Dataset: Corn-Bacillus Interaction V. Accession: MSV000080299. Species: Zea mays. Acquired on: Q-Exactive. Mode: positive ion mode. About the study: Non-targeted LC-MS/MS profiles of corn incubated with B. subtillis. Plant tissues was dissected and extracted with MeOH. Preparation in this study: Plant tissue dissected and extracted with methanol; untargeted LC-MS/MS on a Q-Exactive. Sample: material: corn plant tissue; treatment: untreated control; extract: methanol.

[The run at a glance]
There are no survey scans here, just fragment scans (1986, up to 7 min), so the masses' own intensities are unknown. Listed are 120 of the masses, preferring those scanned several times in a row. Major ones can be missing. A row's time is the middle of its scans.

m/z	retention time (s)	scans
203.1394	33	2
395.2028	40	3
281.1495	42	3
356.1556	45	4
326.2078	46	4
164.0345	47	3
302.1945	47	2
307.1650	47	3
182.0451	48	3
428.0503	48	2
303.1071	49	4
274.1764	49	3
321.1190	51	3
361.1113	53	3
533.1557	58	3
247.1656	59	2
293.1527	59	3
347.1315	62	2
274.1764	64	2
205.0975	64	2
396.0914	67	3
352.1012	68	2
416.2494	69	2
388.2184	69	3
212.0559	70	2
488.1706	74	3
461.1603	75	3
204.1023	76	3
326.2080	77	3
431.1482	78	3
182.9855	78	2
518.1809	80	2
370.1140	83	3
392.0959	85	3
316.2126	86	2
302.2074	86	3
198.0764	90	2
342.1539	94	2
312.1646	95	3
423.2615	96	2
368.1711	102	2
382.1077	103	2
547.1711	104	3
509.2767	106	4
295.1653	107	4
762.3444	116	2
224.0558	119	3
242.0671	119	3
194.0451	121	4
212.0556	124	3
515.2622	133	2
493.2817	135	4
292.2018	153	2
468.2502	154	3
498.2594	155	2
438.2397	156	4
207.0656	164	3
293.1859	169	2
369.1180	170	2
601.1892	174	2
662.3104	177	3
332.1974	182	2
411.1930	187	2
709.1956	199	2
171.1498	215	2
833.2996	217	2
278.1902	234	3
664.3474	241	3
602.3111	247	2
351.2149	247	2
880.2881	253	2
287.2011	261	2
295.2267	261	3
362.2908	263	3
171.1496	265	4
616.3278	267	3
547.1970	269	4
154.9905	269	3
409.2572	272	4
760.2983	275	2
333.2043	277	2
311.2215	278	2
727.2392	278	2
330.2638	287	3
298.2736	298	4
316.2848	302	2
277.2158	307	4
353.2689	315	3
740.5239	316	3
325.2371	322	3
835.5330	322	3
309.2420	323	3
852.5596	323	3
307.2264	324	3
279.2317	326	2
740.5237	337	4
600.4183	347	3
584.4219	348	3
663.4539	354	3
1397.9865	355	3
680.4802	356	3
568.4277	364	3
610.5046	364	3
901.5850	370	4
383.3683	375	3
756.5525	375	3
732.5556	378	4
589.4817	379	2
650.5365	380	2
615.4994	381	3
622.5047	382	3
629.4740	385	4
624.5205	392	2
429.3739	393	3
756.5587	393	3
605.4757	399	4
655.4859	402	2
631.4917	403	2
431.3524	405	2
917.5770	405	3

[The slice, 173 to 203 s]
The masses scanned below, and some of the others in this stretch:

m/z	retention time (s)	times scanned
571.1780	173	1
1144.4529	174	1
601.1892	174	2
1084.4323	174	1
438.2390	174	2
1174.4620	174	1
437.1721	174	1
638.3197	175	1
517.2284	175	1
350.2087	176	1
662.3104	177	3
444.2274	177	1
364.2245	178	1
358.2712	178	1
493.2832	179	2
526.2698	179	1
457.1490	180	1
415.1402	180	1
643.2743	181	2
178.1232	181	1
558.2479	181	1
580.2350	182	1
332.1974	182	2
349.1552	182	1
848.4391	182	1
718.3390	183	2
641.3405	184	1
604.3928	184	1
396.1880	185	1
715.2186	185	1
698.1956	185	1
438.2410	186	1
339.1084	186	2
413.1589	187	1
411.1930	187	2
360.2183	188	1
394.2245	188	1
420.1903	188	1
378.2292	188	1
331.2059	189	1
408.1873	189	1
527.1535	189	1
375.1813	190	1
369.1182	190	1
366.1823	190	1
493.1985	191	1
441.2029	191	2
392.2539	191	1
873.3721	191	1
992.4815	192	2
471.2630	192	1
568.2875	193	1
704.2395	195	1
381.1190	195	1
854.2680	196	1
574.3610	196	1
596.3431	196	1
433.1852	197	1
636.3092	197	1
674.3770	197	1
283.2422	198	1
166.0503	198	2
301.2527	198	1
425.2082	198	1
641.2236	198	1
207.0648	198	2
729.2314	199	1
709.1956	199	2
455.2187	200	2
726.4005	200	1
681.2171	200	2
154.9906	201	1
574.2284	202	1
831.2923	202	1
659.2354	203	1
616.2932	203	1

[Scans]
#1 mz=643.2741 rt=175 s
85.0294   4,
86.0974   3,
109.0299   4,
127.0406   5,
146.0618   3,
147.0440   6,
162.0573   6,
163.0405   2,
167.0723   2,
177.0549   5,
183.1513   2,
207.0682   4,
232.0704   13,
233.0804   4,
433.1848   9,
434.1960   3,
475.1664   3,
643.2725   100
Fragments with one fitting formula: 86.0974 C5H12N+. Commonly read as 86.0974 (leucine or isoleucine immonium), though other structures fit.

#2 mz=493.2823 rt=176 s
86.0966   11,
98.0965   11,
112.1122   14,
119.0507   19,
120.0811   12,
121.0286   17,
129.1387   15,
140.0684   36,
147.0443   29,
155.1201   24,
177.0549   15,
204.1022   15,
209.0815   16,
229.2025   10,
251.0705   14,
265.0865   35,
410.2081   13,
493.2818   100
Fragments with one fitting formula: 129.1387 C7H17N2+, 120.0811 C8H10N+, 112.1122 C7H14N+, 98.0965 C6H12N+, 86.0966 C5H12N+. Commonly read as 120.0811 (phenylalanine immonium), 86.0966 (leucine or isoleucine immonium), though other structures fit.

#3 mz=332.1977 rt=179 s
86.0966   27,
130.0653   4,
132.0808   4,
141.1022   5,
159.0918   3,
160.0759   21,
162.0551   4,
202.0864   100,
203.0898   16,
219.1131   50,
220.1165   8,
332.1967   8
Tentatively COC(=O)C(Cc1c[nH]c2ccccc12)NC(=O)C(N)CC(C)C or a related isomer (C18H25N3O3, [M+H]+). Class: Carboxylic acids and derivatives.
Annotated peaks: 86.0966 C5H12N+; 130.0653 C9H8N+; 141.1022 C7H13N2O+ (loss of C11H13NO2); 160.0759 C10H10NO+ (loss of C8H16N2O2); 202.0864 C12H12NO2+ (loss of C6H14N2O); 219.1131 C12H15N2O2+ (loss of C6H11NO); 332.1967 C18H26N3O3+ (precursor)

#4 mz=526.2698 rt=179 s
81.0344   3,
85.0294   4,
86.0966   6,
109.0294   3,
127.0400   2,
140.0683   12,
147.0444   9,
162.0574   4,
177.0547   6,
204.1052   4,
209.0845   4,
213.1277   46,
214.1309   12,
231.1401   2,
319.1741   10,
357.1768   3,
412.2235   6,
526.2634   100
Fragments with one fitting formula: 86.0966 C5H12N+, 81.0344 C5H5O+.

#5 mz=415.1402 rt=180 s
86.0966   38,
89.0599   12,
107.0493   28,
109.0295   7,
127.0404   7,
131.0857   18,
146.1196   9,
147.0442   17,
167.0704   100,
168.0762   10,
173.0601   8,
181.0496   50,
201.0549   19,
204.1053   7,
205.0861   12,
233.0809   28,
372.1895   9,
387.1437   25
Mass differences fit CO to 387.1437. Fragments with one fitting formula: 131.0857 C10H11+, 107.0493 C7H7O+, 89.0599 C4H9O2+, 86.0966 C5H12N+. Commonly read as 86.0966 (leucine or isoleucine immonium), though other structures fit.

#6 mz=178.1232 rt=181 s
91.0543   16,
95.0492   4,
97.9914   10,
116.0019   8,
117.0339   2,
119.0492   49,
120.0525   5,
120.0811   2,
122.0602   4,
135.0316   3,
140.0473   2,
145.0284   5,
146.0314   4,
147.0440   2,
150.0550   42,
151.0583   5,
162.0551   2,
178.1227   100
The ion is C11H16NO+.

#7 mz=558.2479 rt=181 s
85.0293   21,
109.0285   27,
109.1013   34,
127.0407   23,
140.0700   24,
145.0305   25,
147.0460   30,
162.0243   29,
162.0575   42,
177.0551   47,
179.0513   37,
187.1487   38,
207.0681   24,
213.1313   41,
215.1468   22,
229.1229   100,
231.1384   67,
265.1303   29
Likely formula C25H39N3O9S ([M+H]+, ion C25H40N3O9S+). This scan alone may not settle the call.
Annotated peaks: 85.0293 C4H5O2+; 109.0285 C6H5O2+; 109.1013 C8H13+; 140.0700 C7H10NO2+; 162.0243 C8H6N2S+•; 162.0575 C6H12NO2S+; 177.0551 C10H9O3+; 179.0513 C8H9N3S+•; 187.1487 C14H19+; 213.1313 C12H21OS+; 215.1468 C12H23OS+; 229.1229 C15H17O2+; 231.1384 C15H19O2+; 265.1303 C14H19NO4+•

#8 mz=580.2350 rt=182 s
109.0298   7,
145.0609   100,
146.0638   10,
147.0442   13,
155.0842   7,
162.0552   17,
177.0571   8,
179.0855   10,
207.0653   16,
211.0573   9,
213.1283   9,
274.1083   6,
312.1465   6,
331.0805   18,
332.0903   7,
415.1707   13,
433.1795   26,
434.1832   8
Fragments with one fitting formula: 145.0609 C5H9N2O3+.

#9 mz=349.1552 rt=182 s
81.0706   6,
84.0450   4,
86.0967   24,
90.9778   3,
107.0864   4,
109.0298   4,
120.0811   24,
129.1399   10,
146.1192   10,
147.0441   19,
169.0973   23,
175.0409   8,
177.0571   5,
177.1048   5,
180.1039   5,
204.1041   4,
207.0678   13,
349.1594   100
Fragments with one fitting formula: 120.0811 C8H10N+, 107.0864 C8H11+, 86.0967 C5H12N+, 84.0450 C4H6NO+, 81.0706 C6H9+. Commonly read as 120.0811 (phenylalanine immonium), 86.0967 (leucine or isoleucine immonium), 84.0450 (glutamate or glutamine fragment), though other structures fit.

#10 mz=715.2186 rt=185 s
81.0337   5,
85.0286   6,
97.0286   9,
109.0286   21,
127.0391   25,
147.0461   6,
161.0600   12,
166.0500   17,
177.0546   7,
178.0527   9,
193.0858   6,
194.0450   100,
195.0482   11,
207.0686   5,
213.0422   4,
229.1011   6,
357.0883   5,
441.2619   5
Fragments with one fitting formula: 127.0391 C6H7O3+, 109.0286 C6H5O2+, 97.0286 C5H5O2+, 85.0286 C4H5O2+.

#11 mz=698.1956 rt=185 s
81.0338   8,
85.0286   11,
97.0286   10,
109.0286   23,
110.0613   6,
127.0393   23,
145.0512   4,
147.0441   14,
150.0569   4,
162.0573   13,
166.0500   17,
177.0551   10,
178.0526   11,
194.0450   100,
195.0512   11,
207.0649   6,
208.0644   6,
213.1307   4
Fragments with one fitting formula: 127.0393 C6H7O3+, 109.0286 C6H5O2+, 97.0286 C5H5O2+, 85.0286 C4H5O2+, 81.0338 C5H5O+.

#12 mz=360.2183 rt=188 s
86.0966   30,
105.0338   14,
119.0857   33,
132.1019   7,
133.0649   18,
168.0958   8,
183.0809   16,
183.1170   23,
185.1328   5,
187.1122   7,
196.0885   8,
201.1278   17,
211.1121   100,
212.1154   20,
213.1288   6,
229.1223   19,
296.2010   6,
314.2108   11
Best ion formula, uncertain: C21H30NO4+.
Annotated peaks: 86.0966 C5H12N+; 105.0338 C7H5O+; 119.0857 C9H11+; 132.1019 C6H14NO2+; 133.0649 C9H9O+; 183.0809 C13H11O+ (loss of C8H19NO3); 183.1170 C14H15+ (loss of C7H15NO4); 185.1328 C14H17+ (loss of C7H13NO4); 187.1122 C13H15O+ (loss of C8H15NO3); 201.1278 C14H17O+ (loss of C7H13NO3); 211.1121 C15H15O+ (loss of C6H15NO3); 213.1288 C15H17O+ (loss of C6H13NO3); 229.1223 C15H17O2+ (loss of C6H13NO2); 296.2010 C20H26NO+ (loss of CH2O2 + H2O); 314.2108 C20H28NO2+ (loss of CH2O2)

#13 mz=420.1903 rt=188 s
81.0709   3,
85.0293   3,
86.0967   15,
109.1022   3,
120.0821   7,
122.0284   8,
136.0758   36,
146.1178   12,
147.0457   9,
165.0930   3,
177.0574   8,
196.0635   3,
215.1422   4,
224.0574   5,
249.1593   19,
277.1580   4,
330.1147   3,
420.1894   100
Likely formula C22H27N3O4 ([M+Na]+, ion C22H27N3NaO4+). This ion alone may not settle the call.
Annotated peaks: 81.0709 C6H9+; 85.0293 C4H5O2+; 86.0967 C5H12N+; 109.1022 C8H13+; 136.0758 C8H10NO+; 146.1178 C7H16NO2+; 177.0574 C13H7N+•; 224.0574 C13H8N2O2+•; 249.1593 C14H21N2O2+ (loss of C8H6NNaO2); 420.1894 C22H27N3NaO4+ (precursor)

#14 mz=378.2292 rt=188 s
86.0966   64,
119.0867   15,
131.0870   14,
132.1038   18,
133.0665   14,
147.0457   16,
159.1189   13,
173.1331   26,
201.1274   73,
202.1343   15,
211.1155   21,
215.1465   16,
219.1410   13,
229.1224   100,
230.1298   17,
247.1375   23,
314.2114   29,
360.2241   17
Likely formula C21H31NO5 ([M+H]+, ion C21H32NO5+).
Annotated peaks: 86.0966 C5H12N+; 173.1331 C13H17+; 201.1274 C14H17O+ (loss of C7H15NO4); 202.1343 C14H18O+•; 229.1224 C15H17O2+ (loss of C6H15NO3); 230.1298 C15H18O2+•; 314.2114 C20H28NO2+ (loss of CH2O2 + H2O)

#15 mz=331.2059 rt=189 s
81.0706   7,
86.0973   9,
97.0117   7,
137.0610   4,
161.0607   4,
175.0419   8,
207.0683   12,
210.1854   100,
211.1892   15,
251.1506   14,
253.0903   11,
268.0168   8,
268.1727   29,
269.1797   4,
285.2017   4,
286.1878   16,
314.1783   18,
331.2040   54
The ion is C16H31N2O3S+. Class: Carboxylic acids and derivatives.
Annotated peaks: 81.0706 C6H9+; 86.0973 C5H12N+; 161.0607 C10H9O2+; 210.1854 C13H24NO+ (loss of C3H7NO2S); 268.1727 C15H26NOS+ (loss of CH5NO2); 314.1783 C16H28NO3S+ (loss of NH3); 331.2040 C16H31N2O3S+ (precursor)

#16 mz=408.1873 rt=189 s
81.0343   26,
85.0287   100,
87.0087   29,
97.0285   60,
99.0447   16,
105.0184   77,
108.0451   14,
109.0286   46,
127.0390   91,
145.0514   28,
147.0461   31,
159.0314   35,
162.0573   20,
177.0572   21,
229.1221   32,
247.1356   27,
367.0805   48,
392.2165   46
The ion is C17H30NO10+.
Annotated peaks: 81.0343 C5H5O+; 85.0287 C4H5O2+; 87.0087 C3H3O3+; 97.0285 C5H5O2+; 99.0447 C5H7O2+; 105.0184 C3H5O4+; 109.0286 C6H5O2+; 127.0390 C6H7O3+; 159.0314 C9H5NO2+•; 177.0572 C13H7N+•; 229.1221 C15H17O2+

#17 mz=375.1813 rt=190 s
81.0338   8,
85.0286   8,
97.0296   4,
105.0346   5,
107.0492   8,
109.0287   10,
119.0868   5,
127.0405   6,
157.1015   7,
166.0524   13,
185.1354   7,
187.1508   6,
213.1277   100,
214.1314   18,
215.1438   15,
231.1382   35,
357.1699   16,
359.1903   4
Mass differences fit H2O to 357.1699, C6H10O5 to 213.1277. Fragments with one fitting formula: 157.1015 C12H13+, 109.0287 C6H5O2+, 85.0286 C4H5O2+, 81.0338 C5H5O+.

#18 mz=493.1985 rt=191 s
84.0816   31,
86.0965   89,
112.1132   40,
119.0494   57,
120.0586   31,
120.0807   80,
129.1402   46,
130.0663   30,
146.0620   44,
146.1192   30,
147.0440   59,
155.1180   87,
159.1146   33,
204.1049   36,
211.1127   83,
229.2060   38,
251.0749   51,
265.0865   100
Fragments with one fitting formula: 120.0807 C8H10N+, 86.0965 C5H12N+, 84.0816 C5H10N+. Commonly read as 120.0807 (phenylalanine immonium), 86.0965 (leucine or isoleucine immonium), 84.0816 (lysine or pipecolate immonium), though other structures fit.

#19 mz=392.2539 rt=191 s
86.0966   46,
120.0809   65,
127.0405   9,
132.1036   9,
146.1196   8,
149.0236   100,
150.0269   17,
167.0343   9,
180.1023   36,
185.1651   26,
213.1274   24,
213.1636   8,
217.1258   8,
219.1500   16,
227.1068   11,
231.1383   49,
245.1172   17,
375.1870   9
Likely formula C21H33N3O4 ([M+H]+, ion C21H34N3O4+).
Annotated peaks: 86.0966 C5H12N+; 120.0809 C8H10N+; 149.0236 C8H5O3+; 167.0343 C8H7O4+; 180.1023 C10H14NO2+; 185.1651 C10H21N2O+; 213.1274 C15H17O+ (loss of C6H17N3O3); 213.1636 C16H21+ (loss of C5H13N3O4); 219.1500 C13H19N2O+ (loss of C8H15NO3); 231.1383 C15H19O2+ (loss of C6H15N3O2); 245.1172 C15H17O3+ (loss of C6H17N3O)
Candidates for C21H33N3O4 [M+H]+, with the chance of each: COC(=O)C(Cc1ccccc1)NC(=O)C(NC(=O)C(N)CC(C)C)C(C)C (in silico), p=0.11; none of these, p=0.89

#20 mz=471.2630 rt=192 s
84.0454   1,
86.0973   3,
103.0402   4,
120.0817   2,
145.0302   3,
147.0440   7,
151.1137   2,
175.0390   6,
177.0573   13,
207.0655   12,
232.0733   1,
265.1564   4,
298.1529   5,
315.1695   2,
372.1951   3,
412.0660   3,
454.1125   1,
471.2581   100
Fragments with one fitting formula: 120.0817 C8H10N+, 86.0973 C5H12N+. Commonly read as 120.0817 (phenylalanine immonium), 86.0973 (leucine or isoleucine immonium), though other structures fit.

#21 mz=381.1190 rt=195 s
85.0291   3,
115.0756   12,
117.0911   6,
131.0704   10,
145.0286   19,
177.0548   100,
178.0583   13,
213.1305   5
The ion is C18H21O9+.
Annotated peaks: 115.0756 C6H11O2+; 117.0911 C6H13O2+; 131.0704 C6H11O3+; 145.0286 C9H5O2+; 177.0548 C10H9O3+

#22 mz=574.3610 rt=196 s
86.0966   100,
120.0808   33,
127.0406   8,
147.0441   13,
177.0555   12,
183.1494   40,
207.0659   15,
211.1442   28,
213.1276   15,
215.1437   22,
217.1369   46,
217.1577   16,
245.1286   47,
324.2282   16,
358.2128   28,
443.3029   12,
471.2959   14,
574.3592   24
Fragments with one fitting formula: 120.0808 C8H10N+, 86.0966 C5H12N+. Commonly read as 120.0808 (phenylalanine immonium), 86.0966 (leucine or isoleucine immonium), though other structures fit.

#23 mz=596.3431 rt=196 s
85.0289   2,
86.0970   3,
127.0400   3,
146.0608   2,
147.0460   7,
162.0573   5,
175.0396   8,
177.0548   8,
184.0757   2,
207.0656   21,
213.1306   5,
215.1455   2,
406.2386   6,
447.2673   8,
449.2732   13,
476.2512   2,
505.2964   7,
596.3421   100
Fragments with one fitting formula: 127.0400 C6H7O3+, 86.0970 C5H12N+, 85.0289 C4H5O2+.

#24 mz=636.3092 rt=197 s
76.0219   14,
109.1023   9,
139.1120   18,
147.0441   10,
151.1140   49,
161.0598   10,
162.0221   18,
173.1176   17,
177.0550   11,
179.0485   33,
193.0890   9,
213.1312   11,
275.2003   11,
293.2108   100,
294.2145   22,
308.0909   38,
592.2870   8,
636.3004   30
Fragments with one fitting formula: 173.1176 C9H17O3+, 139.1120 C9H15O+.

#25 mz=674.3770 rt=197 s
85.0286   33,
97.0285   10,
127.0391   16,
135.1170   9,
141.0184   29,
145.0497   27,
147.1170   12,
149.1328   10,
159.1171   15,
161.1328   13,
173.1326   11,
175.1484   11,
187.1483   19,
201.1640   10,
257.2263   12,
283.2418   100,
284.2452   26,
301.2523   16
Likely formula C33H52O13 ([M+NH4]+, ion C33H56NO13+). Class: Steroids and steroid derivatives.
Annotated peaks: 85.0286 C4H5O2+; 97.0285 C5H5O2+; 127.0391 C6H7O3+; 135.1170 C10H15+; 141.0184 C6H5O4+; 145.0497 C6H9O4+; 147.1170 C11H15+; 149.1328 C11H17+; 159.1171 C12H15+; 161.1328 C12H17+; 173.1326 C13H17+; 175.1484 C13H19+; 187.1483 C14H19+; 201.1640 C15H21+; 257.2263 C19H29+; 283.2418 C21H31+; 301.2523 C21H33O+

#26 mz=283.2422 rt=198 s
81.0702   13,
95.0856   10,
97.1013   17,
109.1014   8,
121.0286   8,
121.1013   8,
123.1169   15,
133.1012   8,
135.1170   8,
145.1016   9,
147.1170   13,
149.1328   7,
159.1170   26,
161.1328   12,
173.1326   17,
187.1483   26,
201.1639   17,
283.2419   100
The ion is C21H31+.
Annotated peaks: 81.0702 C6H9+; 95.0856 C7H11+ (loss of C14H20); 97.1013 C7H13+ (loss of C14H18); 109.1014 C8H13+ (loss of C13H18); 121.1013 C9H13+ (loss of C12H18); 123.1169 C9H15+ (loss of C12H16); 133.1012 C10H13+ (loss of C11H18); 135.1170 C10H15+ (loss of C11H16); 145.1016 C11H13+ (loss of C10H18); 147.1170 C11H15+ (loss of C10H16); 149.1328 C11H17+ (loss of C10H14); 159.1170 C12H15+ (loss of C9H16); 161.1328 C12H17+ (loss of C9H14); 173.1326 C13H17+ (loss of C8H14); 187.1483 C14H19+ (loss of C7H12); 201.1639 C15H21+ (loss of C6H10); 283.2419 C21H31+ (precursor)
Candidates for C21H34O2 [M+H-2H2O]+, with the chance of each: C=CC1CCC2C3C(O)CC4CC(O)CCC4(C)C3CCC12C, p=0.15; C=CC1CCC2C3CCC4CC(O)CCC4(C)C3CC(O)C12C, p=0.09; none of these, p=0.76

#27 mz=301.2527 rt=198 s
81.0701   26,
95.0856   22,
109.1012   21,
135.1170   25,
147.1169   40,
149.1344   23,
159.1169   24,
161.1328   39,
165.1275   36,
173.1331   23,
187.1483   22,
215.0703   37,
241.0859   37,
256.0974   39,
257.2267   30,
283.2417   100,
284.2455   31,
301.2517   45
The ion is C21H33O+.
Annotated peaks: 81.0701 C6H9+; 95.0856 C7H11+; 109.1012 C8H13+ (loss of C13H20O); 135.1170 C10H15+ (loss of C11H18O); 147.1169 C11H15+ (loss of C10H18O); 159.1169 C12H15+ (loss of C9H18O); 161.1328 C12H17+ (loss of C9H16O); 165.1275 C11H17O+ (loss of C10H16); 173.1331 C13H17+ (loss of C8H16O); 187.1483 C14H19+ (loss of C7H14O); 257.2267 C19H29+ (loss of C2H4O); 283.2417 C21H31+ (loss of H2O); 301.2517 C21H33O+ (precursor)
Candidates for C21H32O [M+H]+, with the chance of each: CC(O)C1CCC2C3=CC=C4CCCCC4(C)C3CCC21C, p=0.13; CC(=O)C1(C)CCCC2(C)C3CC=C(C(C)C)C=C3CCC12, p=0.12; CC12CCCCC1=CCC1C2CCC2(C)C(CC=O)CCC12, p=0.07; none of these, p=0.68

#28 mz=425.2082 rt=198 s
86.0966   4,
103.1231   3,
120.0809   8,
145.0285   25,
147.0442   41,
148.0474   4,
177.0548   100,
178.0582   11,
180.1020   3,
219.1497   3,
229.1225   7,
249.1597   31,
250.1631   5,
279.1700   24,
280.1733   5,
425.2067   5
Likely formula C24H28N2O5 ([M+H]+, ion C24H29N2O5+).
Annotated peaks: 120.0809 C8H10N+; 145.0285 C9H5O2+; 147.0442 C9H7O2+; 177.0548 C10H9O3+; 229.1225 C15H17O2+ (loss of C9H12N2O3); 249.1597 C14H21N2O2+ (loss of C10H8O3); 279.1700 C15H23N2O3+ (loss of C9H6O2); 425.2067 C24H29N2O5+ (precursor)
Candidates for C24H28N2O5 [M+H]+, with the chance of each: COc1cc(C=CC(=O)NCCCCCNC(=O)C=Cc2ccc(O)cc2)ccc1O (in silico), p=0.22; none of these, p=0.78

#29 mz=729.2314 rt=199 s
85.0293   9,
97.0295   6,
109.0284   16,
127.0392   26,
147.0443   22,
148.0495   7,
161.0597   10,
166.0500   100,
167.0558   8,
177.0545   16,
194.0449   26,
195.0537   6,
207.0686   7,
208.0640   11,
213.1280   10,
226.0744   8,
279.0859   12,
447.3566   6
Fragments with one fitting formula: 127.0392 C6H7O3+, 85.0293 C4H5O2+.

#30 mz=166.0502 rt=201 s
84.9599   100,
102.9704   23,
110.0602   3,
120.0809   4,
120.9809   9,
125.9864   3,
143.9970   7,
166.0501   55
Likely calcium adduct ion: CaC2H12N3O3+.

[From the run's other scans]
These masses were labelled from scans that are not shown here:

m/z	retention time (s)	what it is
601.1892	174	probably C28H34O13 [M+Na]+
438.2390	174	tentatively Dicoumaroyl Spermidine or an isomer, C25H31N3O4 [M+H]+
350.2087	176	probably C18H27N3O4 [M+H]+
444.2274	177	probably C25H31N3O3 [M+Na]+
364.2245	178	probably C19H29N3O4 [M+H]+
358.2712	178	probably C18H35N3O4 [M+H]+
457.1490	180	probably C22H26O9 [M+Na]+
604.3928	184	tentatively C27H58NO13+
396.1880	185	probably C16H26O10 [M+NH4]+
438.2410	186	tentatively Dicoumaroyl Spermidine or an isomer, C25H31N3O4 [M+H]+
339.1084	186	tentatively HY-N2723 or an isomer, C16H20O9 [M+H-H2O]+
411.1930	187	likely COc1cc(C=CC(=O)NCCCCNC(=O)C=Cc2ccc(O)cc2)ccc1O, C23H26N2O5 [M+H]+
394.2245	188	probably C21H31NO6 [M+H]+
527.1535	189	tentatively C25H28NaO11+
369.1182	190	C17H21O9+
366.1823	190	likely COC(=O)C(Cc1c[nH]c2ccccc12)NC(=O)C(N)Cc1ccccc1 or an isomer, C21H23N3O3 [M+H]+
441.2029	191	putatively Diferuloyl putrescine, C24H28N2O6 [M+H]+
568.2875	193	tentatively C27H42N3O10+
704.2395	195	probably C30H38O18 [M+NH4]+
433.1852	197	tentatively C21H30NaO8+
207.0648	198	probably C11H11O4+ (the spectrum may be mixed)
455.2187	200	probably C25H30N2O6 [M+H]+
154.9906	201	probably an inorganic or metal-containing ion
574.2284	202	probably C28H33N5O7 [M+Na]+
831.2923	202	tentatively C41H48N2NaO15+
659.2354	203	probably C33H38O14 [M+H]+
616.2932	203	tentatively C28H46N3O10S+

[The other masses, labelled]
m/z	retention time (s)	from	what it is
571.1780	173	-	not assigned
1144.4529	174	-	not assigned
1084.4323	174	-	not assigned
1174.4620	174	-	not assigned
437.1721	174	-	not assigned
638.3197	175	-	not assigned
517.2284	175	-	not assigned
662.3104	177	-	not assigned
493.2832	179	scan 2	not assigned
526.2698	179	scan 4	not assigned
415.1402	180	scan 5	not assigned
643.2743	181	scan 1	not assigned
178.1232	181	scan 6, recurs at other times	probably C11H16NO+ (perhaps background, or a peak's tail)
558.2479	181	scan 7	probably C25H39N3O9S [M+H]+
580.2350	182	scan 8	not assigned
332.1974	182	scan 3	tentatively COC(=O)C(Cc1c[nH]c2ccccc12)NC(=O)C(N)CC(C)C or an isomer, C18H25N3O3 [M+H]+
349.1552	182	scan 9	not assigned
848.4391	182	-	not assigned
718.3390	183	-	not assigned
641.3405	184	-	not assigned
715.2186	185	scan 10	not assigned
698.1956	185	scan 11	not assigned
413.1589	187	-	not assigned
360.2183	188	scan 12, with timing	probably [M+H-H2O]+ of the molecule that gives 378.2292 (C21H31NO5)
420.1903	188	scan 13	probably C22H27N3O4 [M+Na]+
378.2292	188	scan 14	probably C21H31NO5 [M+H]+
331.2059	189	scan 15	C16H31N2O3S+
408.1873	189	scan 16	C17H30NO10+
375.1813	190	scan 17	not assigned
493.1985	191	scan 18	not assigned
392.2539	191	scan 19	probably C21H33N3O4 [M+H]+
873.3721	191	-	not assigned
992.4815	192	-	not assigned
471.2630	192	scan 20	not assigned
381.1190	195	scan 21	C18H21O9+
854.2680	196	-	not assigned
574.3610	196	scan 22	not assigned
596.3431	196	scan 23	not assigned
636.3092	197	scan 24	not assigned
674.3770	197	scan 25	probably C33H52O13 [M+NH4]+
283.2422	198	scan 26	C21H31+
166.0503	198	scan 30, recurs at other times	probably a calcium adduct ion (perhaps background, or a peak's tail)
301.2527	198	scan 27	C21H33O+
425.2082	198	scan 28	probably C24H28N2O5 [M+H]+
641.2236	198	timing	probably [M+H-H2O]+ of the molecule that gives 659.2354 (C33H38O14)
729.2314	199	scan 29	not assigned
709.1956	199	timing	probably [M+Na]+ of the molecule that gives 704.2395 (C30H38O18)
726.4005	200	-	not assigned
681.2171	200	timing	probably [M+Na]+ of the molecule that gives 659.2354 (C33H38O14)

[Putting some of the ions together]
- At 188 s, 2 masses probably come from one molecule, C21H31NO5: 378.2292 [M+H]+ and 360.2183 [M+H-H2O]+.
- At 195 s, 2 masses probably come from one molecule, C30H38O18: 704.2395 [M+NH4]+ and 709.1956 [M+Na]+.
- At 203 s, 3 masses probably come from one molecule, C33H38O14: 659.2354 [M+H]+, 681.2171 [M+Na]+ and 641.2236 [M+H-H2O]+.